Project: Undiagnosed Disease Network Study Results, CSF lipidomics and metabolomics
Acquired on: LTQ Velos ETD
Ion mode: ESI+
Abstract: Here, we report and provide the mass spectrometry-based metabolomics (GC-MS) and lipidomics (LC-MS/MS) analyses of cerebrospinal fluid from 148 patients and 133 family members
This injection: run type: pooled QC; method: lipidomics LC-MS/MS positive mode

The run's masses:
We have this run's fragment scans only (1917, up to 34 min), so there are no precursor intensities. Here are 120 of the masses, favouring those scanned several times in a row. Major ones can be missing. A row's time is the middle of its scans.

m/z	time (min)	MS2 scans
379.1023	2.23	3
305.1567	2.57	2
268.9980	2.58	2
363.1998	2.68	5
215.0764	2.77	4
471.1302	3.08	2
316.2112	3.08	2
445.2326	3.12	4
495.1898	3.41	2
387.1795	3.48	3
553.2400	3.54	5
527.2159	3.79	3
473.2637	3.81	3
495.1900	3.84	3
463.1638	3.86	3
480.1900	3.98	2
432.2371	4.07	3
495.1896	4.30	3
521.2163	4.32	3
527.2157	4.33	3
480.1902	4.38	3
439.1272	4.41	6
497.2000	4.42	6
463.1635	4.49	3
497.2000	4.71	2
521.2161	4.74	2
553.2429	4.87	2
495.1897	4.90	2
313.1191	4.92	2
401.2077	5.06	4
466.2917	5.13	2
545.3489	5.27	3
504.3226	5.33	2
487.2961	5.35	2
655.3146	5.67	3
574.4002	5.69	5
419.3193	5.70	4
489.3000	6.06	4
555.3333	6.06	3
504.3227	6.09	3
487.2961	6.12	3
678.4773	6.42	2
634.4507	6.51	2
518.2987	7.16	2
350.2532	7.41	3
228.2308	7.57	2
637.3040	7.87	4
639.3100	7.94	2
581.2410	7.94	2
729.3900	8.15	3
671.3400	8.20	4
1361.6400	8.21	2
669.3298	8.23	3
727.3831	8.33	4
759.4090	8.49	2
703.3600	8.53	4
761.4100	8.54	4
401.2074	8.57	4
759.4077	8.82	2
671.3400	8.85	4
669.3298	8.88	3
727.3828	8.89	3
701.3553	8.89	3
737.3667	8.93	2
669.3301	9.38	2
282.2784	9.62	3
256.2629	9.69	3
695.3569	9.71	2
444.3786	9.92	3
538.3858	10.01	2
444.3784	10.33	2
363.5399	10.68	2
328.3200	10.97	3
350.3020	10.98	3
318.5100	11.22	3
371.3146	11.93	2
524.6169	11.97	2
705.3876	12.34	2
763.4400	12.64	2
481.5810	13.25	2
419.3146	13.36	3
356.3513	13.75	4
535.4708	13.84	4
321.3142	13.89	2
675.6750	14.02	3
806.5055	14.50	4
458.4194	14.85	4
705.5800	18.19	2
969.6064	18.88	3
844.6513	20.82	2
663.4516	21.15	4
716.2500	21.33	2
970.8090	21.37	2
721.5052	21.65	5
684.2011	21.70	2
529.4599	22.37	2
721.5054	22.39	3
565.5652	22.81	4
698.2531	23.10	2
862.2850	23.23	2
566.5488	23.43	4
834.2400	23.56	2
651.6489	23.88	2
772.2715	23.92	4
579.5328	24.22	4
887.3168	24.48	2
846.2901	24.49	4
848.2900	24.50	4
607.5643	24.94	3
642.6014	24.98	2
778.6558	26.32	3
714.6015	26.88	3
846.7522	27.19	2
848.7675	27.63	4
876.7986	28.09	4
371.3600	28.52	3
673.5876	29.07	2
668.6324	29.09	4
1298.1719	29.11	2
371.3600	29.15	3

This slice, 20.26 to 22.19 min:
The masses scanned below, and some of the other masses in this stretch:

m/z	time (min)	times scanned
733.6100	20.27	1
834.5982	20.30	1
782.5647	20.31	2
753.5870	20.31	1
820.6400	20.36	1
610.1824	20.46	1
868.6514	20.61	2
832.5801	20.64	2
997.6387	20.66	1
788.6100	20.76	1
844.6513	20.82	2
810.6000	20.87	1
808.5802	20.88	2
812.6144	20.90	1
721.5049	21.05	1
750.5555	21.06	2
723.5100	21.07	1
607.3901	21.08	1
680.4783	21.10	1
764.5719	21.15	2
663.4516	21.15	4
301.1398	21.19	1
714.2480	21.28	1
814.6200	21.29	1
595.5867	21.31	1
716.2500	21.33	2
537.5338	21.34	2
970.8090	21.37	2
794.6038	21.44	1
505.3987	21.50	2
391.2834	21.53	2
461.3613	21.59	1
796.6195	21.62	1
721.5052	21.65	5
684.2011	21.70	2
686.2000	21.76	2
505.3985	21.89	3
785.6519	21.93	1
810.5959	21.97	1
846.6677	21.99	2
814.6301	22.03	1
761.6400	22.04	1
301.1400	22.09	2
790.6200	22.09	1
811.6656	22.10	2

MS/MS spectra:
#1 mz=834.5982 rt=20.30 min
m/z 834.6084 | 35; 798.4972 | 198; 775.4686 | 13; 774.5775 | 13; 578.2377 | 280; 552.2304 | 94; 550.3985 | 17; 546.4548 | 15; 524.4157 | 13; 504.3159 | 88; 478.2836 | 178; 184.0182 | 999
Best ion formula, uncertain: C48H85NO8P+. A better scan would help confirm this. Some main peaks are unassigned, so the spectrum may be mixed.

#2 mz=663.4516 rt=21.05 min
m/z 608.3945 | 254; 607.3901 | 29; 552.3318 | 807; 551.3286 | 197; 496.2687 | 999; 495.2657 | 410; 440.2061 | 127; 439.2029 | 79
Tentatively Tris(2,4-di-tert-butylphenyl)phosphate, CC(C)(C)c1ccc(OP(=O)(Oc2ccc(C(C)(C)C)cc2C(C)(C)C)Oc2ccc(C(C)(C)C)cc2C(C)(C)C)c(C(C)(C)C)c1 (C42H63O4P, [M+H]+).

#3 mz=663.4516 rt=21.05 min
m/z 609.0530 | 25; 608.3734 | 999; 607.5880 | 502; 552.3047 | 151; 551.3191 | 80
The ion is C42H64O4P+. A better scan would help confirm this. Some main peaks are unassigned, so the spectrum may be mixed.

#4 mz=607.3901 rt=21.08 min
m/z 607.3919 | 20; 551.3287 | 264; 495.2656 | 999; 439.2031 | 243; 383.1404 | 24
Ion C38H56O4P+, likely [M+H]+ of C38H55O4P; structure open. (p = 0.88). Class: Organic phosphoric acids and derivatives.
Chance of each structure for C38H55O4P [M+H]+: 16% CC(C)(C)c1ccc(OP(=O)(Oc2ccc(C(C)(C)C)cc2C(C)(C)C)Oc2ccc(C(C)(C)C)cc2C(C)(C)C)cc1 (in silico); 4% (2-tert-butylphenyl) bis(2,4-ditert-butylphenyl) phosphate, CC(C)(C)c1ccc(OP(=O)(Oc2ccccc2C(C)(C)C)Oc2ccc(C(C)(C)C)cc2C(C)(C)C)c(C(C)(C)C)c1; 80% none of these
Assigned peaks: 439.2031: C26H32O4P+; 495.2656: C30H40O4P+; 551.3287: C34H48O4P+ loss of C4H8; 607.3919: C38H56O4P+ (precursor)

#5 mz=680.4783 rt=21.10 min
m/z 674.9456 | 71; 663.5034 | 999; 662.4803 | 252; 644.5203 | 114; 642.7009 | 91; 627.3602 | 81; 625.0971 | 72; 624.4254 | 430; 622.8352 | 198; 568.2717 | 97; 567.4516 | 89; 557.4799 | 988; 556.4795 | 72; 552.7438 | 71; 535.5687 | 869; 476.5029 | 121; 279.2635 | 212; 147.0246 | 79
Best ion formula, uncertain: C42H67NO4P+. This ion alone may not settle the call.

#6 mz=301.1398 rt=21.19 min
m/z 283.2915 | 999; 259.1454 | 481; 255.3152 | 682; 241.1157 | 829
The ion is C16H22NaO4+. This ion alone may not settle the call.

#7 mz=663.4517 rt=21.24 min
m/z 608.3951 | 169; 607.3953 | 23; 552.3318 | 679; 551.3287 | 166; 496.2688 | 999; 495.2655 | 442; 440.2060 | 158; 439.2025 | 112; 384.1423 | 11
The ion is C42H64O4P+. A better scan would help confirm this.

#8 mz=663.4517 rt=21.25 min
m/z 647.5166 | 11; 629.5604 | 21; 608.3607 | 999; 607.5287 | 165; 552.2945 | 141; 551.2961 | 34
The ion is C42H64O4P+. A better scan would help confirm this. Some main peaks are unassigned, so the spectrum may be mixed.

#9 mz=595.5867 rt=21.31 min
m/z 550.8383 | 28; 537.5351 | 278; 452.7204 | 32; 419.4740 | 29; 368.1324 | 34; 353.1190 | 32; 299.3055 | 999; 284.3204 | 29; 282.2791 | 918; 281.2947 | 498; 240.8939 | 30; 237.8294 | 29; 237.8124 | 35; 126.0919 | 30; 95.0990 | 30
Formula candidates: C36H75N4O2+, score 0.39. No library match.

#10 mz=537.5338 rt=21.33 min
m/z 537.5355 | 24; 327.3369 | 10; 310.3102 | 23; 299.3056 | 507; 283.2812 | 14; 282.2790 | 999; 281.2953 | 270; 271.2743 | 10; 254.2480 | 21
Likely N-[2-(hexadecanoylamino)ethyl]hexadecanamide, CCCCCCCCCCCCCCCC(=O)NCCNC(=O)CCCCCCCCCCCCCCC or a close isomer (C34H68N2O2, [M+H]+). (p = 0.72). Class: Fatty Acyls.
Assigned peaks: 281.2953: C18H37N2+; 282.2790: C18H36NO+; 299.3056: C18H39N2O+; 537.5355: C34H69N2O2+ (precursor)

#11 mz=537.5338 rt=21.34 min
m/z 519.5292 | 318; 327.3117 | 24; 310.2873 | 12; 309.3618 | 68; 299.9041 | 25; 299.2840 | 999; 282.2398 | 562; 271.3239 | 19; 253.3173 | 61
Best ion formula, uncertain: C34H69N2O2+. A better scan would help confirm this.

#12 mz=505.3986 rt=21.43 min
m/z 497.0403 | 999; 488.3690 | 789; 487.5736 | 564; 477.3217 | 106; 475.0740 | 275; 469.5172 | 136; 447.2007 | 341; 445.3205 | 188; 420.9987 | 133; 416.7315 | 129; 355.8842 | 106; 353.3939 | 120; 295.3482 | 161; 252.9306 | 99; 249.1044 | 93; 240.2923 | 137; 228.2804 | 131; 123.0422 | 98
Best ion formula, uncertain: C30H53N2O4+. A better scan would help confirm this.

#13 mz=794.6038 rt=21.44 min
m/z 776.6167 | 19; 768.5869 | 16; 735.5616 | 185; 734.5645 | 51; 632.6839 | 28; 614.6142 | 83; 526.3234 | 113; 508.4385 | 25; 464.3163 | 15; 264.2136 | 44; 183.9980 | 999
Best ion formula, uncertain: C46H85NO7P+. A better scan would help confirm this. Some main peaks are unassigned, so the spectrum may be mixed.

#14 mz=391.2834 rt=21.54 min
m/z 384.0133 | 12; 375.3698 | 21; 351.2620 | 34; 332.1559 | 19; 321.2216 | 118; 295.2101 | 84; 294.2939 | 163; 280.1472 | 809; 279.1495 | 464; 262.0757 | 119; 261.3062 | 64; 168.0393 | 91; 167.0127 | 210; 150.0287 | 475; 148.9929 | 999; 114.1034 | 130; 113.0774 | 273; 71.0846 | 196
The ion is C24H39O4+. A better scan would help confirm this. Some main peaks are unassigned, so the spectrum may be mixed.

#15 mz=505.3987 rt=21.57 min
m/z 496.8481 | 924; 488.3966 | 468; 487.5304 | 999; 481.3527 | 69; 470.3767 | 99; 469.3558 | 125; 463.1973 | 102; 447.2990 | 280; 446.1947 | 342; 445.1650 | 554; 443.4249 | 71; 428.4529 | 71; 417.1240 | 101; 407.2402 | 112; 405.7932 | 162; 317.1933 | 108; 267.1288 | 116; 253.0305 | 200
Best ion formula, uncertain: C30H53N2O4+. A better scan would help confirm this. Some main peaks are unassigned, so the spectrum may be mixed.

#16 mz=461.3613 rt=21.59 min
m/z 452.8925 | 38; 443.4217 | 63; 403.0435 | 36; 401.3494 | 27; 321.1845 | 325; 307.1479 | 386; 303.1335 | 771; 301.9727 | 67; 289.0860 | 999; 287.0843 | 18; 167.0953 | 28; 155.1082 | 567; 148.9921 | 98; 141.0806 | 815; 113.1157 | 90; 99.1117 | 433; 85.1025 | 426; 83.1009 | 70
The ion is C29H49O4+. A better scan would help confirm this. Some main peaks are unassigned, so the spectrum may be mixed.

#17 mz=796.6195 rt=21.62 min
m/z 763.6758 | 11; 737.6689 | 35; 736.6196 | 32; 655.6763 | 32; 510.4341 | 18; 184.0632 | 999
Best ion formula, uncertain: C46H87NO7P+. A better scan would help confirm this.

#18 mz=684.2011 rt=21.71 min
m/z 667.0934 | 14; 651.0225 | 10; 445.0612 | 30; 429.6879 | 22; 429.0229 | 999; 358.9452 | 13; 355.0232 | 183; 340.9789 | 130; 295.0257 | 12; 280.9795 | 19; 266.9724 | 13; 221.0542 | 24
Likely siloxane background ion. A better scan would help confirm this. (p = 0.93)

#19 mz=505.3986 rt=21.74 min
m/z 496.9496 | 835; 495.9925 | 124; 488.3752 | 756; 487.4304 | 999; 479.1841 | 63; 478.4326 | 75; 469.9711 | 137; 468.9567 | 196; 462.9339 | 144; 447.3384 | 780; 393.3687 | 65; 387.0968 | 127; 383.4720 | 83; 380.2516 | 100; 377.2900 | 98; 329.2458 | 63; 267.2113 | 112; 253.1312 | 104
Best ion formula, uncertain: C30H53N2O4+. A better scan would help confirm this.

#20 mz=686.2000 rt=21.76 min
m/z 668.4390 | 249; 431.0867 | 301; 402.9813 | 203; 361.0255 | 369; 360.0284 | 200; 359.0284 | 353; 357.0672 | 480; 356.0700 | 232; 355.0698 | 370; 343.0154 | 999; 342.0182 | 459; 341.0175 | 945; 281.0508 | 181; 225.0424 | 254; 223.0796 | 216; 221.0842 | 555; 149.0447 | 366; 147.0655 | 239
Small ions: 149.0447 C5H9O5+, 147.0655 C6H11O4+. No formula scored well. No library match.

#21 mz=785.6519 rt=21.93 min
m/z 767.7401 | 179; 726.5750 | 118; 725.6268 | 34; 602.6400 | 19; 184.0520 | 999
Likely the lipid SM 40:2;O2 (C45H89N2O6P, [M+H]+). A better scan would help confirm this. (p = 0.88)

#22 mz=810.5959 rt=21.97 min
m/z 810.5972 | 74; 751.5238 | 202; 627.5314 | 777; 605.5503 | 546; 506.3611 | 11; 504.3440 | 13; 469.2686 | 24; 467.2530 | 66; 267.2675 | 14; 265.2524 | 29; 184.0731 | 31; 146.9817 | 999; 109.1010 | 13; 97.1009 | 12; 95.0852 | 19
The ion is C44H86NNaO8P+. A better scan would help confirm this. (p = 0.92).
Assigned peaks: 146.9817: C2H5NaO4P+; 467.2530: C23H41NaO6P+; 605.5503: C39H73O4+; 627.5314: C39H72NaO4+; 751.5238: C41H77NaO8P+ loss of C3H9N; 810.5972: C44H86NNaO8P+ (precursor)

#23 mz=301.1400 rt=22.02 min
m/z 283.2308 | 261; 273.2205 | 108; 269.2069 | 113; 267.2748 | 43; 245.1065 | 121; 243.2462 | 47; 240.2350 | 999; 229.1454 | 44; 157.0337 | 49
The ion is C16H22NaO4+. This ion alone may not settle the call.

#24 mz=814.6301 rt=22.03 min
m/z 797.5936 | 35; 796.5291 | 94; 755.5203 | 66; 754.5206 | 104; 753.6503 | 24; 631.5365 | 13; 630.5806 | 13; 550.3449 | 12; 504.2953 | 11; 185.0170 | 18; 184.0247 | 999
Ion C46H89NO8P+, likely [M+H]+ of C46H88NO8P; structure open. (p = 0.92). Class: Glycerophospholipids. A better scan would help confirm this.
Assigned peaks: 184.0247: C7H6NO5+

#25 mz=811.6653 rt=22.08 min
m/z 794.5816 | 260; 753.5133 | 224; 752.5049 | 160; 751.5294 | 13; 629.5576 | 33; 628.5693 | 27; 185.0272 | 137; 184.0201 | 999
Best ion formula, uncertain: C47H92N2O6P+. A better scan would help confirm this.

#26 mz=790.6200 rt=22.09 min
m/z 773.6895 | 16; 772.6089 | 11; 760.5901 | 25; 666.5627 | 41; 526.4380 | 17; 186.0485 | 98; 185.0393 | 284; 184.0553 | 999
Best ion formula, uncertain: C44H87NO8P+. What was isolated is the M+2 isotope of that ion.

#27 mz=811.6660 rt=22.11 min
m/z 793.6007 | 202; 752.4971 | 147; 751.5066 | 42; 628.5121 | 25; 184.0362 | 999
Ion C47H92N2O6P+, likely [M+H]+ of C47H91N2O6P; structure open. (p = 0.76). Class: Sphingolipids. A better scan would help confirm this.
Assigned peaks: 184.0362: C4H11NO5P+

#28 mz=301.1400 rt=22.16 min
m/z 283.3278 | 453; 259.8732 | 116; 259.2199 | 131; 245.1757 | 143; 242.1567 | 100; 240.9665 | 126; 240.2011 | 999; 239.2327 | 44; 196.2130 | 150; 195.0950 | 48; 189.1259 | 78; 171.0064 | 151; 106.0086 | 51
The ion is C16H22NaO4+. This ion alone may not settle the call.

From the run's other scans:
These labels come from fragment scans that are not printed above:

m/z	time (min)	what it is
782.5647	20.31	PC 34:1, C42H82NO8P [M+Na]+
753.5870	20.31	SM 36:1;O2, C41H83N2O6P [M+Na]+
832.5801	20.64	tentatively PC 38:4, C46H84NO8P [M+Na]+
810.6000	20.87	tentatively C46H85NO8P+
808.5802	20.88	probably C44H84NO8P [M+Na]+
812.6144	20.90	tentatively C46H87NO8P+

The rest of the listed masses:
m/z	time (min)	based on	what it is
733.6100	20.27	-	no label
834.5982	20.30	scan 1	tentatively C48H85NO8P+ (the spectrum may be mixed)
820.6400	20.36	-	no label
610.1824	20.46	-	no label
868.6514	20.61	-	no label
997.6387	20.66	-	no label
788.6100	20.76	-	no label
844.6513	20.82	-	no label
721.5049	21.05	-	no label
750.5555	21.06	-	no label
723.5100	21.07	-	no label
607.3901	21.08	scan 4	probably C38H55O4P [M+H]+
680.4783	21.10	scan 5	tentatively C42H67NO4P+
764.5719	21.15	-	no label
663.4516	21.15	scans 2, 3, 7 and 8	tentatively Tris(2,4-di-tert-butylphenyl)phosphate, C42H63O4P [M+H]+, usually a lab contaminant
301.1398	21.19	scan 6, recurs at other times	probably C16H22NaO4+ (perhaps background, or a peak's tail)
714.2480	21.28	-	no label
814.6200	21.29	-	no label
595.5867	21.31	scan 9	no label
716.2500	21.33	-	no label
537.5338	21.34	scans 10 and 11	likely N-[2-(hexadecanoylamino)ethyl]hexadecanamide or an isomer, C34H68N2O2 [M+H]+, usually a lab contaminant
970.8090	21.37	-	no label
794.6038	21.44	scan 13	tentatively C46H85NO7P+ (the spectrum may be mixed)
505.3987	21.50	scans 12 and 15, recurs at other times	tentatively C30H53N2O4+ (perhaps background, or a peak's tail)
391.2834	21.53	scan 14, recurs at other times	probably C24H39O4+ (the spectrum may be mixed) (perhaps background, or a peak's tail)
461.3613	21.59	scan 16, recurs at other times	probably C29H49O4+ (the spectrum may be mixed) (perhaps background, or a peak's tail)
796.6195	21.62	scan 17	tentatively C46H87NO7P+
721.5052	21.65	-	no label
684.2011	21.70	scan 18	probably a siloxane background ion
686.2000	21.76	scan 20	no label
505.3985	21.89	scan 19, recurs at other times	tentatively C30H53N2O4+ (perhaps background, or a peak's tail)
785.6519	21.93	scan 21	likely SM 40:2;O2, C45H89N2O6P [M+H]+
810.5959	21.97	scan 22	probably C44H86NNaO8P+
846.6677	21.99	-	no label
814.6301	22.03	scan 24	probably C46H88NO8P [M+H]+
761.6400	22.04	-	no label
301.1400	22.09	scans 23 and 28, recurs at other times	probably C16H22NaO4+ (perhaps background, or a peak's tail)
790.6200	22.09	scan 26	perhaps an isotope peak of C44H87NO8P+
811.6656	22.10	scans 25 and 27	probably C47H91N2O6P [M+H]+